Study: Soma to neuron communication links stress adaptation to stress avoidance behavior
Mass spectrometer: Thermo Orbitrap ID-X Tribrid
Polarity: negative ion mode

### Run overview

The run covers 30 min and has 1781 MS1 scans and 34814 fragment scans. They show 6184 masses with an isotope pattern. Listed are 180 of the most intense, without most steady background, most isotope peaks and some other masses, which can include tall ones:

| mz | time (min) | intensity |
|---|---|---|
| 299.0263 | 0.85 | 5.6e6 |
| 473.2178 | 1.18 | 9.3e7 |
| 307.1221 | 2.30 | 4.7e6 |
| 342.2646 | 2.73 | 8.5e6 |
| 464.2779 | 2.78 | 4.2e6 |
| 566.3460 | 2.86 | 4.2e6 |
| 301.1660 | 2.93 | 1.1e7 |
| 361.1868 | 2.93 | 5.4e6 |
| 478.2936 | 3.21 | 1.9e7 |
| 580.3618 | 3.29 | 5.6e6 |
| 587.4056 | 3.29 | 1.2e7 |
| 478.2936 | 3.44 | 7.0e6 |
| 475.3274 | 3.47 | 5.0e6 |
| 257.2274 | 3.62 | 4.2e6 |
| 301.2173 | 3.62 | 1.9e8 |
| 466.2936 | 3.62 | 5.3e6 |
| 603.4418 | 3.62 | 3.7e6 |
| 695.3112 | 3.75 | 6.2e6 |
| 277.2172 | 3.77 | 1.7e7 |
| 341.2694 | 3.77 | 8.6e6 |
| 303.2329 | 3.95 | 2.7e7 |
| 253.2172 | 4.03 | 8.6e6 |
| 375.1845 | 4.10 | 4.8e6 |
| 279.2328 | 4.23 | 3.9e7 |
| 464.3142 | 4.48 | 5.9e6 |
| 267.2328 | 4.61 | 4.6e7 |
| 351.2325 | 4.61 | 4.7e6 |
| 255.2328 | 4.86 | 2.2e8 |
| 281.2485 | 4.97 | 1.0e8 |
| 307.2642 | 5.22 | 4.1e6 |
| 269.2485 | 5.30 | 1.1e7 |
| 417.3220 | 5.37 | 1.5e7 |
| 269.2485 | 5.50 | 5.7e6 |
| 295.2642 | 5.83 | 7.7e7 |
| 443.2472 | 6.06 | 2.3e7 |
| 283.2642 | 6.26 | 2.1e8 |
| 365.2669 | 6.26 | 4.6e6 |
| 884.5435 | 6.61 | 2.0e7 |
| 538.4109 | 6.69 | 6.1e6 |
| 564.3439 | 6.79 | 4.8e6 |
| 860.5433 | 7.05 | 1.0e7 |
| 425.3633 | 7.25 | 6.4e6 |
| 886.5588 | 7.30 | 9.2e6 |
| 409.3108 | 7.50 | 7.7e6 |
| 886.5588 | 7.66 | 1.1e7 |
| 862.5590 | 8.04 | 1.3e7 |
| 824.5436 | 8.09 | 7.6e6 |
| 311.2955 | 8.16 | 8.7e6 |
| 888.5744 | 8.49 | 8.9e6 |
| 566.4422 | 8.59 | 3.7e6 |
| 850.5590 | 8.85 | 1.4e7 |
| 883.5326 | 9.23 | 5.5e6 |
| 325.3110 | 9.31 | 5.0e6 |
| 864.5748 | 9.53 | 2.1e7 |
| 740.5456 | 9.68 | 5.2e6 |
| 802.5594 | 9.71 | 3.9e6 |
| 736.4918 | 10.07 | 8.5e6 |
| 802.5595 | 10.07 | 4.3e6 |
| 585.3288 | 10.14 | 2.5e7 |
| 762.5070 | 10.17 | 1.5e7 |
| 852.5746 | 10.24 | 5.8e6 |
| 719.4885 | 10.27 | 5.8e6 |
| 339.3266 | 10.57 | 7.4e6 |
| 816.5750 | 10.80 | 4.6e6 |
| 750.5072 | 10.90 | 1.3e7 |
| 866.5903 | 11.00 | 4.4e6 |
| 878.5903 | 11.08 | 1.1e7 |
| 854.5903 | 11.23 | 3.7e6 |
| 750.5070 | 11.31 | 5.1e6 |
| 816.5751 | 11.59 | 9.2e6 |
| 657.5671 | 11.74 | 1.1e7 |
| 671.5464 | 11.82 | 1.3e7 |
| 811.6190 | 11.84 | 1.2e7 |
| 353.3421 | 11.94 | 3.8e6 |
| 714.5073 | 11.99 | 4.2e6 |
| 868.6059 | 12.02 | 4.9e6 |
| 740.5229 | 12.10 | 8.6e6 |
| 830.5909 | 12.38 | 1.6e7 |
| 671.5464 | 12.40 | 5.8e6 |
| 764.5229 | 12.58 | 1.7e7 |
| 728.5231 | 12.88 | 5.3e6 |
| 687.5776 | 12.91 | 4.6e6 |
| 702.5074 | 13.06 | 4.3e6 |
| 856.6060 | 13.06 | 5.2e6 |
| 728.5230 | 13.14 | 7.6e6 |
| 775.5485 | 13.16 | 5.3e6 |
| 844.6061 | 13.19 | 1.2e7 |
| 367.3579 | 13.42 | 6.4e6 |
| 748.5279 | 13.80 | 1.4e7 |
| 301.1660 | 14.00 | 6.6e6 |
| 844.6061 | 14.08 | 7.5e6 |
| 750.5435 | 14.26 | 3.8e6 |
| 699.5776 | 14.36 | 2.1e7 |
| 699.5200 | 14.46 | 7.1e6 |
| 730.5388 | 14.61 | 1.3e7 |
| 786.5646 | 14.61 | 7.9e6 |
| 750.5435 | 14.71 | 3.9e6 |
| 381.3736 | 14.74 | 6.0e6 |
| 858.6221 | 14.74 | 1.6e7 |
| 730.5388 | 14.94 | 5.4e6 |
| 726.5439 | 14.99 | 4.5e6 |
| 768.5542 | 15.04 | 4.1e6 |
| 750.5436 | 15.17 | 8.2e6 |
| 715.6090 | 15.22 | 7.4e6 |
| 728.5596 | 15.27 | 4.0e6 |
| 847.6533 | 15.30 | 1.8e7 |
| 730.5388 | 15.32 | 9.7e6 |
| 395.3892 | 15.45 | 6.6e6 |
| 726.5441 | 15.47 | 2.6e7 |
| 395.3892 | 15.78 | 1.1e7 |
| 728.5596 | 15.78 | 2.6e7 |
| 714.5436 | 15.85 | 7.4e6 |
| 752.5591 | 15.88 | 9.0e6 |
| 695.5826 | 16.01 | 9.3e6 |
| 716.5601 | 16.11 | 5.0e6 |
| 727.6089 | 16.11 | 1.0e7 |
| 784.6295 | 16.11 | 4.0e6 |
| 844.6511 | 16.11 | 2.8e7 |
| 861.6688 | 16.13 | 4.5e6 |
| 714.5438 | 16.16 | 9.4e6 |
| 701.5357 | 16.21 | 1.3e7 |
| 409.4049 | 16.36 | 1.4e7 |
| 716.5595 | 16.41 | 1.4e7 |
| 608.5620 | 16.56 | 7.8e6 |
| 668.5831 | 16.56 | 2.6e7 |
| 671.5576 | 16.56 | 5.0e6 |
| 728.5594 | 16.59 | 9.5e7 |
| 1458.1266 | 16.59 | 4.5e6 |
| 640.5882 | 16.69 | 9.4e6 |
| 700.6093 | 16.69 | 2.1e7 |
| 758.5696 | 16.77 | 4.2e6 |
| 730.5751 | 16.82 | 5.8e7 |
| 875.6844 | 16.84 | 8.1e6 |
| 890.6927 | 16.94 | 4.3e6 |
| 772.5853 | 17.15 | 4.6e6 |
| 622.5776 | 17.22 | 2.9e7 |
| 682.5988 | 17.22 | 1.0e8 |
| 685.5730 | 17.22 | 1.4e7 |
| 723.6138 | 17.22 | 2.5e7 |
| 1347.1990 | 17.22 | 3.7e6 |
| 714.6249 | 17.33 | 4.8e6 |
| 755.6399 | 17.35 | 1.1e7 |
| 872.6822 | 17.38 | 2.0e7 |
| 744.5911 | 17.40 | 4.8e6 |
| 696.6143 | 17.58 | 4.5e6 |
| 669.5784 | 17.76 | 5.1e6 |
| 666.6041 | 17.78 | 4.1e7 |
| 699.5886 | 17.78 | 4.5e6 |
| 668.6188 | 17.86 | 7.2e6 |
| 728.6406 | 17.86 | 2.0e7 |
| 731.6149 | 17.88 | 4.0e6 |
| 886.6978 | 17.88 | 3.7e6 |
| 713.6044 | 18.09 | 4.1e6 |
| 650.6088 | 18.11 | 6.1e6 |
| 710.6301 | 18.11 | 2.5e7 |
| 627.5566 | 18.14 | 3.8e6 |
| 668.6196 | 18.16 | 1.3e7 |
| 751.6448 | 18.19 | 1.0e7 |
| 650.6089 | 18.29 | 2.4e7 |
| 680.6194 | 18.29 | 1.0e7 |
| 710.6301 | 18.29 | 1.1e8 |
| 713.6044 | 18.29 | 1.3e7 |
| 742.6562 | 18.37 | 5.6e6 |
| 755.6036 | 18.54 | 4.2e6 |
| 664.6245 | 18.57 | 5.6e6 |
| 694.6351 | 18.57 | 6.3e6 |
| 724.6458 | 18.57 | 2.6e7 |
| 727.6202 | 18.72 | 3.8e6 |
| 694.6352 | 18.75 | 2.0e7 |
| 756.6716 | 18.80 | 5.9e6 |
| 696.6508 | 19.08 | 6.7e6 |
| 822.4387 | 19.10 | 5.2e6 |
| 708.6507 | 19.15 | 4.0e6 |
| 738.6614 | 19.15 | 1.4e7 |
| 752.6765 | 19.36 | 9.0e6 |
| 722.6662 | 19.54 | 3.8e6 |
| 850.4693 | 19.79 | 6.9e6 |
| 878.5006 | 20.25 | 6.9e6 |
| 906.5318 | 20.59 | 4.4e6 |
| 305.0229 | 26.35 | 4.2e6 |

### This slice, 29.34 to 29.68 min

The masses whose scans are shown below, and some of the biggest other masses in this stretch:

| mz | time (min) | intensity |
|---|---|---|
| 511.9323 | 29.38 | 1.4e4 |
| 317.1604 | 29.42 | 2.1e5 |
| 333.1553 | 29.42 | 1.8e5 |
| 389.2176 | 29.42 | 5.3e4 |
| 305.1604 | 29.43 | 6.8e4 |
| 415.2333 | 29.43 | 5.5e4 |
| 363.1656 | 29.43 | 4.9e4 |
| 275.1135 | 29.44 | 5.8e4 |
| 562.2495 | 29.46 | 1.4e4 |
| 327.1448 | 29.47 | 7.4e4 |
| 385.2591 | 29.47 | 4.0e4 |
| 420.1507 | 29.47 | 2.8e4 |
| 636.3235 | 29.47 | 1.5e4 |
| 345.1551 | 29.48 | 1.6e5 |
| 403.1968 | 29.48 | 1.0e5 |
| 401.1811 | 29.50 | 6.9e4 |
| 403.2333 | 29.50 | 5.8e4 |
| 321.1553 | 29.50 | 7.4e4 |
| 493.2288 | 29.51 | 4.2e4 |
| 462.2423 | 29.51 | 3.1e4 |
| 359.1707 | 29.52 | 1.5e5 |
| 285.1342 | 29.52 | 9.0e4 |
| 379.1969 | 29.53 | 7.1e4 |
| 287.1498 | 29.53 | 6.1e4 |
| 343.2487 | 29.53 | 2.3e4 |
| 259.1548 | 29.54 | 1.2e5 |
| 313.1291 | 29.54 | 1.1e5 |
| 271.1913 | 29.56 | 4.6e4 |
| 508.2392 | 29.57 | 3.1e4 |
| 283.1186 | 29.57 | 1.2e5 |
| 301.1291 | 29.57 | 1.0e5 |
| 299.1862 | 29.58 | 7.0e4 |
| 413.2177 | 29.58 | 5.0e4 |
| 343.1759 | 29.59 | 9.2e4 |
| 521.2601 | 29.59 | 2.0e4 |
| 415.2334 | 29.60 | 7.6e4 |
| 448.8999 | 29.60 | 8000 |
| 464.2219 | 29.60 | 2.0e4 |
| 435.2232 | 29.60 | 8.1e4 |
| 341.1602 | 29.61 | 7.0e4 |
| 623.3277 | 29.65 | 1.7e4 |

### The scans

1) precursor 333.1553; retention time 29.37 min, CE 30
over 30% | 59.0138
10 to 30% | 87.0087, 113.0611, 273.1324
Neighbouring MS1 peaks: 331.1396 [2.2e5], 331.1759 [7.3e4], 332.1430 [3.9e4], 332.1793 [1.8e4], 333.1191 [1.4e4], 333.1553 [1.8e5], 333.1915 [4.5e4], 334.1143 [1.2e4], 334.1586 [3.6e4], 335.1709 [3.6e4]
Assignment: Composition C15H25O8-; not identified further.
Peaks:
- 59.0138: C2H3O2-
- 87.0087: C3H3O3-
- 113.0611: C6H9O2-

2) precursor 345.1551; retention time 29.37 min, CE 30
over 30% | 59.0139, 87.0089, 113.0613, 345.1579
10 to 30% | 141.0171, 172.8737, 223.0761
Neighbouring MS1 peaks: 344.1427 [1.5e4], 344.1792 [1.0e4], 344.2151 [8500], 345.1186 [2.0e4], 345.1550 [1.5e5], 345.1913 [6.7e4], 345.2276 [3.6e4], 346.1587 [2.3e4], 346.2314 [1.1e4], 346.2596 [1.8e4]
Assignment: Composition C16H25O8-; not identified further.
Peaks:
- 59.0139: C2H3O2-
- 87.0089: C3H3O3-
- 113.0613: C6H9O2-
- 345.1579: C16H25O8- precursor

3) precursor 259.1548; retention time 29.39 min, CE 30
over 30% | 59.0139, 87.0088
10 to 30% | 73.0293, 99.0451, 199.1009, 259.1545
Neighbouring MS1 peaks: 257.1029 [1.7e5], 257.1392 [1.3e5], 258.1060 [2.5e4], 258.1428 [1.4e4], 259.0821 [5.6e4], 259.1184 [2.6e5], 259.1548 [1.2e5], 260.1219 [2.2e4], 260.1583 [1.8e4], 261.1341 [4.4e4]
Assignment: Composition C13H23O5-; not identified further.
Peaks:
- 59.0139: C2H3O2-
- 73.0293: C3H5O2-
- 87.0088: C3H3O3-
- 99.0451: C5H7O2-
- 259.1545: C13H23O5- precursor

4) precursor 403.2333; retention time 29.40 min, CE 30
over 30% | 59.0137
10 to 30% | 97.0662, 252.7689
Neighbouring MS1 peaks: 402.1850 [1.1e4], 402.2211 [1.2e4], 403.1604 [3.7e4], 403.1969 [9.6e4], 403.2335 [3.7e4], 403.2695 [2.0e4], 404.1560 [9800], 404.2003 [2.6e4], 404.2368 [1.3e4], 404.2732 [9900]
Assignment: Composition C20H35O8-; not identified further.
Peaks:
- 59.0137: C2H3O2-
- 97.0662: C6H9O-

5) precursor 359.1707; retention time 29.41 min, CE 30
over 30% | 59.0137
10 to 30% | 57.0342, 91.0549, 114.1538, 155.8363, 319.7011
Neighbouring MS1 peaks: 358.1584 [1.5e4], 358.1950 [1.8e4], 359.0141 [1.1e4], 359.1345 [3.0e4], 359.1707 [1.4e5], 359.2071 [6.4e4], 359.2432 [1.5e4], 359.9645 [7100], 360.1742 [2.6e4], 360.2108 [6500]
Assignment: Composition C17H27O8-; not identified further.
Peaks:
- 57.0342: C3H5O-
- 59.0137: C2H3O2-
- 91.0549: C7H7-

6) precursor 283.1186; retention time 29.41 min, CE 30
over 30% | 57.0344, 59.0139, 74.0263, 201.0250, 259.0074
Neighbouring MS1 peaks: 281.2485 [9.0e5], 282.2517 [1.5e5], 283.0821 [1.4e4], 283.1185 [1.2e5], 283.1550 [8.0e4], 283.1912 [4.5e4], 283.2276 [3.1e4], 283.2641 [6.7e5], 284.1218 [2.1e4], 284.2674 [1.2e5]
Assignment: Composition C14H19O6-; not identified further. This scan alone may not settle the call. The spectrum may be mixed.

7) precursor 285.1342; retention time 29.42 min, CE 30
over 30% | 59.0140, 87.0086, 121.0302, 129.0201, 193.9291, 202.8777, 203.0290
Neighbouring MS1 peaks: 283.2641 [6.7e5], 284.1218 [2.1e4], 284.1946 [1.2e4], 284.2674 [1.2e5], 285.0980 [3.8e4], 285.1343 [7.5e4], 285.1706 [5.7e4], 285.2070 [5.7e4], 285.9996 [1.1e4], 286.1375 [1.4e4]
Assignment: Composition C14H21O6-; not identified further. This scan alone may not settle the call. The spectrum may be mixed.
Peaks:
- 59.0140: C2H3O2-
- 87.0086: C3H3O3-
- 121.0302: C7H5O2-
- 129.0201: C5H5O4-

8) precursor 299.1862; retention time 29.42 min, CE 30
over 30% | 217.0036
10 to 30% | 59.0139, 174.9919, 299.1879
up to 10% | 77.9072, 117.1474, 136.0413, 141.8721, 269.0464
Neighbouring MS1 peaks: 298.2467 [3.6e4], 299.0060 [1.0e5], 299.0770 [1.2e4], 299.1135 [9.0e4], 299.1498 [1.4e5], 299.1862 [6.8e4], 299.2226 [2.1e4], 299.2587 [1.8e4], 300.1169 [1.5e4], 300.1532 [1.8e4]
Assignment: Tentative composition C16H27O5-. Another ion of the same compound would help confirm this. Some main peaks are unassigned, so the spectrum may be mixed. The spectrum may be mixed.

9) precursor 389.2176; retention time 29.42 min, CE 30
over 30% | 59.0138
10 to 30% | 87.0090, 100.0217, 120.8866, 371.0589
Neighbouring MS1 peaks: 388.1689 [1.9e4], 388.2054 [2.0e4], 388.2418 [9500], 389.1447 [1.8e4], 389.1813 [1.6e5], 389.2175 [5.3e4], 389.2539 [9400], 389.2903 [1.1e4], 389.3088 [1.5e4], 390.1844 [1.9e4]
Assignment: Tentative composition C19H33O8-. The spectrum may be mixed.
Peaks:
- 59.0138: C2H3O2-
- 87.0090: C3H3O3-

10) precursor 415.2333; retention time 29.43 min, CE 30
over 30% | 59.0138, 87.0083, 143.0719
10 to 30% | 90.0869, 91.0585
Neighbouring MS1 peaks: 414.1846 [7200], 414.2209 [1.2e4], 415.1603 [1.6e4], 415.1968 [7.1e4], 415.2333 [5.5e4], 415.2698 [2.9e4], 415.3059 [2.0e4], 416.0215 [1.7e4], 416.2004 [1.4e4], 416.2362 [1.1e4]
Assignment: Composition C21H35O8-; not identified further.
Peaks:
- 59.0138: C2H3O2-
- 87.0083: C3H3O3-
- 143.0719: C7H11O3-

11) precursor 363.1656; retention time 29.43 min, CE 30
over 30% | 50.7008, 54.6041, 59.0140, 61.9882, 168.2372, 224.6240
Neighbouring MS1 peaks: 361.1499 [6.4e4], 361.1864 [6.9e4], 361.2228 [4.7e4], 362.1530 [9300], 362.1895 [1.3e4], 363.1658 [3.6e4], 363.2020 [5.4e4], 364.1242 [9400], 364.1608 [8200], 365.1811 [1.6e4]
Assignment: Tentative composition C16H27O9-. This scan alone may not settle the call. Some main peaks are unassigned, so the spectrum may be mixed. The spectrum may be mixed.

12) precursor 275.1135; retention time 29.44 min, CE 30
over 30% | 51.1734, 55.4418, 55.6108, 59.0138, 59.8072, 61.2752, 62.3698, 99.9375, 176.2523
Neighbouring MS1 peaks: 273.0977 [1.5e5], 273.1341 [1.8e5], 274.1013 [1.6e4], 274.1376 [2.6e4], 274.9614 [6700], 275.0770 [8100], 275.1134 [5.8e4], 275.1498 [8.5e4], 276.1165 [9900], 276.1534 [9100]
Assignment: Composition C12H19O7-; not identified further. This scan alone may not settle the call. Some main peaks are unassigned, so the spectrum may be mixed. The spectrum may be mixed.

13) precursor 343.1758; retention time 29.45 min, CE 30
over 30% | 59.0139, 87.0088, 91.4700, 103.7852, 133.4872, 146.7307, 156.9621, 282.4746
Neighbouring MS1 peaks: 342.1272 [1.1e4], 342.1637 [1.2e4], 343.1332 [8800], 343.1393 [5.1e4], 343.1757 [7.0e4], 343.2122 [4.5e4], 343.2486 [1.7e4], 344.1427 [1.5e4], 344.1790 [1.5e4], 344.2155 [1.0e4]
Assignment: Composition C17H27O7-; not identified further. Some main peaks are unassigned, so the spectrum may be mixed. The spectrum may be mixed.

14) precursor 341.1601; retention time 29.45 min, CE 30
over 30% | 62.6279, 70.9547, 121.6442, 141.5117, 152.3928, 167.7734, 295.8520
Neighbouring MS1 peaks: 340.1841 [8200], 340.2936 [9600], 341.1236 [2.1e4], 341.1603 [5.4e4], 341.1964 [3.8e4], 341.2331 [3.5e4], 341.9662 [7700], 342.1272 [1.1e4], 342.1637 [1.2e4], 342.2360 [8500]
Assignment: Tentative composition C17H25O7-. This scan alone may not settle the call. Some main peaks are unassigned, so the spectrum may be mixed. The spectrum may be mixed.

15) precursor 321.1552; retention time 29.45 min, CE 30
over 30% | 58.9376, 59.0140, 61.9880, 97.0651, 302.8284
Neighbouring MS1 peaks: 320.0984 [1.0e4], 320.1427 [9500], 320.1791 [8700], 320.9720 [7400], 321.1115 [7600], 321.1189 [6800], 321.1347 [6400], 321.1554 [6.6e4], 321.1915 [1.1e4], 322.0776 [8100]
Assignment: Composition C14H25O8-; not identified further.
Peaks:
- 59.0140: C2H3O2-
- 97.0651: C6H9O-

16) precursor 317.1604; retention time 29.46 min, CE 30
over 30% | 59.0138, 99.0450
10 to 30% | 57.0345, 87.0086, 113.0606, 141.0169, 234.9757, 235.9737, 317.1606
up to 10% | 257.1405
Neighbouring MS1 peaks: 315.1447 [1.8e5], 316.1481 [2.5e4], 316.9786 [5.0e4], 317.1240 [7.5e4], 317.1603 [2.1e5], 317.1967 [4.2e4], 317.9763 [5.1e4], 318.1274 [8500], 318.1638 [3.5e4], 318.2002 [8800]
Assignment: Tentative composition C15H25O7-.
Peaks:
- 57.0345: C3H5O-
- 59.0138: C2H3O2-
- 87.0086: C3H3O3-
- 99.0450: C5H7O2-
- 113.0606: C6H9O2-
- 317.1606: C15H25O7- precursor

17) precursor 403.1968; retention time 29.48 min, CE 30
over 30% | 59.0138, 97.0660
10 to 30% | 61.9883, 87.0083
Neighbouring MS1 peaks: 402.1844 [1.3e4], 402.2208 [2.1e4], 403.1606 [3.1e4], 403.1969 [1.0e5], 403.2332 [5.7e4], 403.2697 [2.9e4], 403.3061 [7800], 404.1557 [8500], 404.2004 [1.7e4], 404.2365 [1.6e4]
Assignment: Composition C19H31O9-; not identified further.
Peaks:
- 59.0138: C2H3O2-
- 87.0083: C3H3O3-
- 97.0660: C6H9O-

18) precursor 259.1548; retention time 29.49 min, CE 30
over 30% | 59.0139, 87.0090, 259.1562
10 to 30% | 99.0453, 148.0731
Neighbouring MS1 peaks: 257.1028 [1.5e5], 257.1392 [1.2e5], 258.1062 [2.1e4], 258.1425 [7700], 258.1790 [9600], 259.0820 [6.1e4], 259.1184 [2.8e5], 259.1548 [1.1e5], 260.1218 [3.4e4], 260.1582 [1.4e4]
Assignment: Composition C13H23O5-; not identified further.
Peaks:
- 59.0139: C2H3O2-
- 87.0090: C3H3O3-
- 99.0453: C5H7O2-
- 259.1562: C13H23O5- precursor

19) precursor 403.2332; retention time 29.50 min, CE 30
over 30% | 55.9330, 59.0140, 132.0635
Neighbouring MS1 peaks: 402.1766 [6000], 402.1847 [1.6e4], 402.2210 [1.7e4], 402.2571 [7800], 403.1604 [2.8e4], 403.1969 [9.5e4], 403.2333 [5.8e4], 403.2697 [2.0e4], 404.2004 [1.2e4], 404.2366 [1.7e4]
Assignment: Composition C20H35O8-; not identified further.
Peaks:
- 59.0140: C2H3O2-

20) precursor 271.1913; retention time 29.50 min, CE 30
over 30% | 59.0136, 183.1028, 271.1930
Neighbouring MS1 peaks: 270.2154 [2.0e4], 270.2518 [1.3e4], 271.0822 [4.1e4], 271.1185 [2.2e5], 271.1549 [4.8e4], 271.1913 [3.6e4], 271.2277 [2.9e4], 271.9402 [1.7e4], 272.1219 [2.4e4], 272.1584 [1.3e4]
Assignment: Composition C15H27O4-; not identified further.
Peaks:
- 59.0136: C2H3O2-
- 183.1028: C10H15O3- loss of C5H12O
- 271.1930: C15H27O4- precursor

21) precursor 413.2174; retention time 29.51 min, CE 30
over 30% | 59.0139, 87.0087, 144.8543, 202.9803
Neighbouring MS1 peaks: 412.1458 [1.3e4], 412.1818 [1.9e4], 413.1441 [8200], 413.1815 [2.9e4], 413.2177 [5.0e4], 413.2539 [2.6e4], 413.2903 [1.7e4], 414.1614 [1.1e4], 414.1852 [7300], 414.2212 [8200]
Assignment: Composition C21H33O8-; not identified further. Another ion of the same compound would help confirm this.
Peaks:
- 59.0139: C2H3O2-
- 87.0087: C3H3O3-

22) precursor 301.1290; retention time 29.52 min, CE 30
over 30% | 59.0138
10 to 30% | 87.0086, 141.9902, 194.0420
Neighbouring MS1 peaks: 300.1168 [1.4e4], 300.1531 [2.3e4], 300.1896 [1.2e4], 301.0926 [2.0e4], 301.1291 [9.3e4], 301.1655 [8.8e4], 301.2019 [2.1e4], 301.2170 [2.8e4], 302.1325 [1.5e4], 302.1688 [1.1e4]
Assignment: Composition C14H21O7-; not identified further.
Peaks:
- 59.0138: C2H3O2-
- 87.0086: C3H3O3-

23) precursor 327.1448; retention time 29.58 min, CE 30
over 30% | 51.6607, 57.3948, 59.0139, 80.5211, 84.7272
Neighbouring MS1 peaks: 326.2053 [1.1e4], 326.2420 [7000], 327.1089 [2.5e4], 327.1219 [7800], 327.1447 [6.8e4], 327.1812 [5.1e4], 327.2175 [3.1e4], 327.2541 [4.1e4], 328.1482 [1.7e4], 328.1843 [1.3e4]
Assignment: Tentative composition C16H23O7-. This scan alone may not settle the call. The spectrum may be mixed.

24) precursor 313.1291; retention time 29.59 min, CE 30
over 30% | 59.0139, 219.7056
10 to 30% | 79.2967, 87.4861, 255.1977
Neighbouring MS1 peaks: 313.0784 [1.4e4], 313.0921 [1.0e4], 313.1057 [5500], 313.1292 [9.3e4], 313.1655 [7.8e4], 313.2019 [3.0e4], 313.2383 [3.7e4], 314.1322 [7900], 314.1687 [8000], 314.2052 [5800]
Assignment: Tentative composition C15H21O7-. This scan alone may not settle the call. The spectrum may be mixed.

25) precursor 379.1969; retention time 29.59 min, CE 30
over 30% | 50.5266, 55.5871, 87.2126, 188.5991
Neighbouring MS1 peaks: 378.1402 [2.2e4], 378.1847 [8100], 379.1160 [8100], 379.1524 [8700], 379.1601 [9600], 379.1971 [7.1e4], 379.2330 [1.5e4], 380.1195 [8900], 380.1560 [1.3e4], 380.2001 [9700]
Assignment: Tentative composition C17H31O9-. This scan alone may not settle the call. Some main peaks are unassigned, so the spectrum may be mixed.

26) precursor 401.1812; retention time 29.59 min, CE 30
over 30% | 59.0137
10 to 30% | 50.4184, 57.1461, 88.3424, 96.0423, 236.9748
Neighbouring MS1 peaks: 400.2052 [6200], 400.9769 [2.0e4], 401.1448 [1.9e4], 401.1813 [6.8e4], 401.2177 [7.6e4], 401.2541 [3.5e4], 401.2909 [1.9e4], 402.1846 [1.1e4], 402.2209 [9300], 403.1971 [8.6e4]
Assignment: Tentative composition C19H29O9-. The spectrum may be mixed.

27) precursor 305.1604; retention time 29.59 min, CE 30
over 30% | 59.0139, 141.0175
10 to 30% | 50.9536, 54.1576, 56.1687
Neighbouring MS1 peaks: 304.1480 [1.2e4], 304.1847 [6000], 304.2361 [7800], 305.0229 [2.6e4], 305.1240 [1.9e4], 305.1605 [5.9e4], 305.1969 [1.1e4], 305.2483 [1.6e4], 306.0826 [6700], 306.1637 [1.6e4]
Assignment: Tentative composition C14H25O7-. This scan alone may not settle the call. Some main peaks are unassigned, so the spectrum may be mixed. The spectrum may be mixed.

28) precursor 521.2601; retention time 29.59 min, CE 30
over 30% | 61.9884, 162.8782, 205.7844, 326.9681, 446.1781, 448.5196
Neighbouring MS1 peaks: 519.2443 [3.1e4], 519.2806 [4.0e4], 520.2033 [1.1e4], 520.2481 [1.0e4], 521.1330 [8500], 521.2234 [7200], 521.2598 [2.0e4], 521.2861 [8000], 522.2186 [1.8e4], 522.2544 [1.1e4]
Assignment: Tentative composition C24H41O12-. Another ion of the same compound would help confirm this. Some main peaks are unassigned, so the spectrum may be mixed. The spectrum may be mixed.

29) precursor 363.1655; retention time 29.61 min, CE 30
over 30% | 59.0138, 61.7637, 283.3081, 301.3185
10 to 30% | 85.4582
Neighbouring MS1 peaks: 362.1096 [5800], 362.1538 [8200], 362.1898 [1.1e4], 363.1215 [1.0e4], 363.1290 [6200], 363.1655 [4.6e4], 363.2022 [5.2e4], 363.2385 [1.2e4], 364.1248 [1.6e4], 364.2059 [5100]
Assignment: Tentative composition C16H27O9-. Some main peaks are unassigned, so the spectrum may be mixed. The spectrum may be mixed.

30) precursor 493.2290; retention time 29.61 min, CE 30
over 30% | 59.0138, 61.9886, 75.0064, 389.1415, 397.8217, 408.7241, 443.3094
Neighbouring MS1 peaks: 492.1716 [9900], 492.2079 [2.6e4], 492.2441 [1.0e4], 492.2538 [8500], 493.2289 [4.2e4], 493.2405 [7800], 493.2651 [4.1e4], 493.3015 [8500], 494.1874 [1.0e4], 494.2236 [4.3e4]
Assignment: Tentative composition C22H37O12-. Another ion of the same compound would help confirm this. Some main peaks are unassigned, so the spectrum may be mixed. The spectrum may be mixed.

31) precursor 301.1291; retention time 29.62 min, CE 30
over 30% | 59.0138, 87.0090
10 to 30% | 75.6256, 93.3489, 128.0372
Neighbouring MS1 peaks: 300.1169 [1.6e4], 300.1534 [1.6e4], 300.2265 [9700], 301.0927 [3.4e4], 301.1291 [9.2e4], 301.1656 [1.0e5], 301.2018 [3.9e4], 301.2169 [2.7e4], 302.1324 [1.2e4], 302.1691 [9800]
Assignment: Composition C14H21O7-; not identified further. The spectrum may be mixed.
Peaks:
- 59.0138: C2H3O2-
- 87.0090: C3H3O3-

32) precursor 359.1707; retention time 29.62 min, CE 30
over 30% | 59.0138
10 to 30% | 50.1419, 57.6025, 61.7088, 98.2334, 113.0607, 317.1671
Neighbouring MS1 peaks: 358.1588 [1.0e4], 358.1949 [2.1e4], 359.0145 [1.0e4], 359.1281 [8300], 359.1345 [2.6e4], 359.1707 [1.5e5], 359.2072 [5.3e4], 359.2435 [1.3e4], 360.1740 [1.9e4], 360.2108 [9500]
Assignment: Tentative composition C17H27O8-.
Peaks:
- 59.0138: C2H3O2-
- 113.0607: C6H9O2-

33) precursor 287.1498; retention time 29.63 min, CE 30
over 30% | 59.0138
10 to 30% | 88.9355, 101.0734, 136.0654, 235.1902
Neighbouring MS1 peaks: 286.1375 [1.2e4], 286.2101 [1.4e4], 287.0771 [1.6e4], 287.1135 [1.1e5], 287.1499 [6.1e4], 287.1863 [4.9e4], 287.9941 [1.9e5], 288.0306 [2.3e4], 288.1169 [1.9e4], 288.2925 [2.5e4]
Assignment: Tentative composition C14H23O6-. The spectrum may be mixed.
Peaks:
- 59.0138: C2H3O2-

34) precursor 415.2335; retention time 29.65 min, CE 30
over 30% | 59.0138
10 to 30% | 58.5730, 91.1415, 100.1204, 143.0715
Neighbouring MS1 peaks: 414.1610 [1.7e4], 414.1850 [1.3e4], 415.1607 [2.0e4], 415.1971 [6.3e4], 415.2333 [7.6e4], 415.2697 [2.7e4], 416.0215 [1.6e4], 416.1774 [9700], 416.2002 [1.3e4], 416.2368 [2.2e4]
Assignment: Tentative composition C21H35O8-. The spectrum may be mixed.
Peaks:
- 59.0138: C2H3O2-
- 143.0715: C7H11O3-

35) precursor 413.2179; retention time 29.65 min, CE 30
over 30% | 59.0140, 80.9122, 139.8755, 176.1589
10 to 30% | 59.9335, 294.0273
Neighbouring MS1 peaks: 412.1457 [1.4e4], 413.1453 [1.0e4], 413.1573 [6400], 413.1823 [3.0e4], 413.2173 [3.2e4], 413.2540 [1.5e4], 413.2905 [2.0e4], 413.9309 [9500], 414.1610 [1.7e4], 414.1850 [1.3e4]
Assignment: Tentative composition C21H33O8-. This scan alone may not settle the call. Some main peaks are unassigned, so the spectrum may be mixed. The spectrum may be mixed.

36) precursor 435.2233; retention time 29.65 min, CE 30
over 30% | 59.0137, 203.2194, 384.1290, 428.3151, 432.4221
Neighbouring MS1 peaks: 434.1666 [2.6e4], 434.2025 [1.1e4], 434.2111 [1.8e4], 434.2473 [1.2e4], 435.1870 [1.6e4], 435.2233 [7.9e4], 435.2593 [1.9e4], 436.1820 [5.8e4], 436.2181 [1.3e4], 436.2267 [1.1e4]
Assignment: Tentative composition C20H35O10-. This scan alone may not settle the call. Some main peaks are unassigned, so the spectrum may be mixed.

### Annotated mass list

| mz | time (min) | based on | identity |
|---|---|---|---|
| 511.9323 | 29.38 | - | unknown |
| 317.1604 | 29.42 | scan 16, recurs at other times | tentatively C15H25O7- (perhaps background, or a peak's tail) |
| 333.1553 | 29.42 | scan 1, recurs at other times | C15H25O8- (perhaps background, or a peak's tail) |
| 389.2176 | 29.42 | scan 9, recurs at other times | tentatively C19H33O8- (the spectrum may be mixed) (perhaps background, or a peak's tail) |
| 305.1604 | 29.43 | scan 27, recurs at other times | tentatively C14H25O7- (the spectrum may be mixed) (perhaps background, or a peak's tail) |
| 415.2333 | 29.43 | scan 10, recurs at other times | C21H35O8- (perhaps background, or a peak's tail) |
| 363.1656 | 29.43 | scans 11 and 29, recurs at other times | tentatively C16H27O9- (the spectrum may be mixed) (perhaps background, or a peak's tail) |
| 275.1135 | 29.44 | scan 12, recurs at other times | probably C12H19O7- (the spectrum may be mixed) (perhaps background, or a peak's tail) |
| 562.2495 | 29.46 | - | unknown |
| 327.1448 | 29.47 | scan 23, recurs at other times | tentatively C16H23O7- (the spectrum may be mixed) (perhaps background, or a peak's tail) |
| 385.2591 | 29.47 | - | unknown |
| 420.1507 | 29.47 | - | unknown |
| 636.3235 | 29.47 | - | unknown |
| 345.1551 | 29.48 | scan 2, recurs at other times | C16H25O8- (perhaps background, or a peak's tail) |
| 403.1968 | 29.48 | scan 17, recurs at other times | C19H31O9- (perhaps background, or a peak's tail) |
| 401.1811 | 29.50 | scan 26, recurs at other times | tentatively C19H29O9- (the spectrum may be mixed) (perhaps background, or a peak's tail) |
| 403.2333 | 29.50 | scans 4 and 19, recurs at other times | C20H35O8- (perhaps background, or a peak's tail) |
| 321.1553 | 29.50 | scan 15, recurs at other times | C14H25O8- (perhaps background, or a peak's tail) |
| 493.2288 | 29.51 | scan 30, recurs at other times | tentatively C22H37O12- (the spectrum may be mixed) (perhaps background, or a peak's tail) |
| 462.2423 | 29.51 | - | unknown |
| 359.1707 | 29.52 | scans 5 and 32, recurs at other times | C17H27O8- (perhaps background, or a peak's tail) |
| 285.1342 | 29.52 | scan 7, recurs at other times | probably C14H21O6- (the spectrum may be mixed) (perhaps background, or a peak's tail) |
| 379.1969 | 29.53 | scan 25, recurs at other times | tentatively C17H31O9- (the spectrum may be mixed) (perhaps background, or a peak's tail) |
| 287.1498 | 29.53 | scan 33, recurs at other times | tentatively C14H23O6- (the spectrum may be mixed) (perhaps background, or a peak's tail) |
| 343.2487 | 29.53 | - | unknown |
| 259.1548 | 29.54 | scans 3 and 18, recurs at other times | C13H23O5- (perhaps background, or a peak's tail) |
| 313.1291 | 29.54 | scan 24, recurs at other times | tentatively C15H21O7- (the spectrum may be mixed) (perhaps background, or a peak's tail) |
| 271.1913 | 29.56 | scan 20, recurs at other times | C15H27O4- (perhaps background, or a peak's tail) |
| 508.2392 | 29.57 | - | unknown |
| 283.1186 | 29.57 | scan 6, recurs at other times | probably C14H19O6- (the spectrum may be mixed) (perhaps background, or a peak's tail) |
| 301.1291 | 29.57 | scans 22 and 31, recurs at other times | C14H21O7- (perhaps background, or a peak's tail) |
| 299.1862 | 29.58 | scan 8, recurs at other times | tentatively C16H27O5- (the spectrum may be mixed) (perhaps background, or a peak's tail) |
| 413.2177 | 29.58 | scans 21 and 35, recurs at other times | probably C21H33O8- (perhaps background, or a peak's tail) |
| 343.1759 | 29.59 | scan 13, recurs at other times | probably C17H27O7- (the spectrum may be mixed) (perhaps background, or a peak's tail) |
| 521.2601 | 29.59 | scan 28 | tentatively C24H41O12- (the spectrum may be mixed) |
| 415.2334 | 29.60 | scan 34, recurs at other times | tentatively C21H35O8- (the spectrum may be mixed) (perhaps background, or a peak's tail) |
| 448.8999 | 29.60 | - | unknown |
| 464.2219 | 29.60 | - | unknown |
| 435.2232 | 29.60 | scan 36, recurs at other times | tentatively C20H35O10- (the spectrum may be mixed) (perhaps background, or a peak's tail) |
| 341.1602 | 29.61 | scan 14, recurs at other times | tentatively C17H25O7- (the spectrum may be mixed) (perhaps background, or a peak's tail) |
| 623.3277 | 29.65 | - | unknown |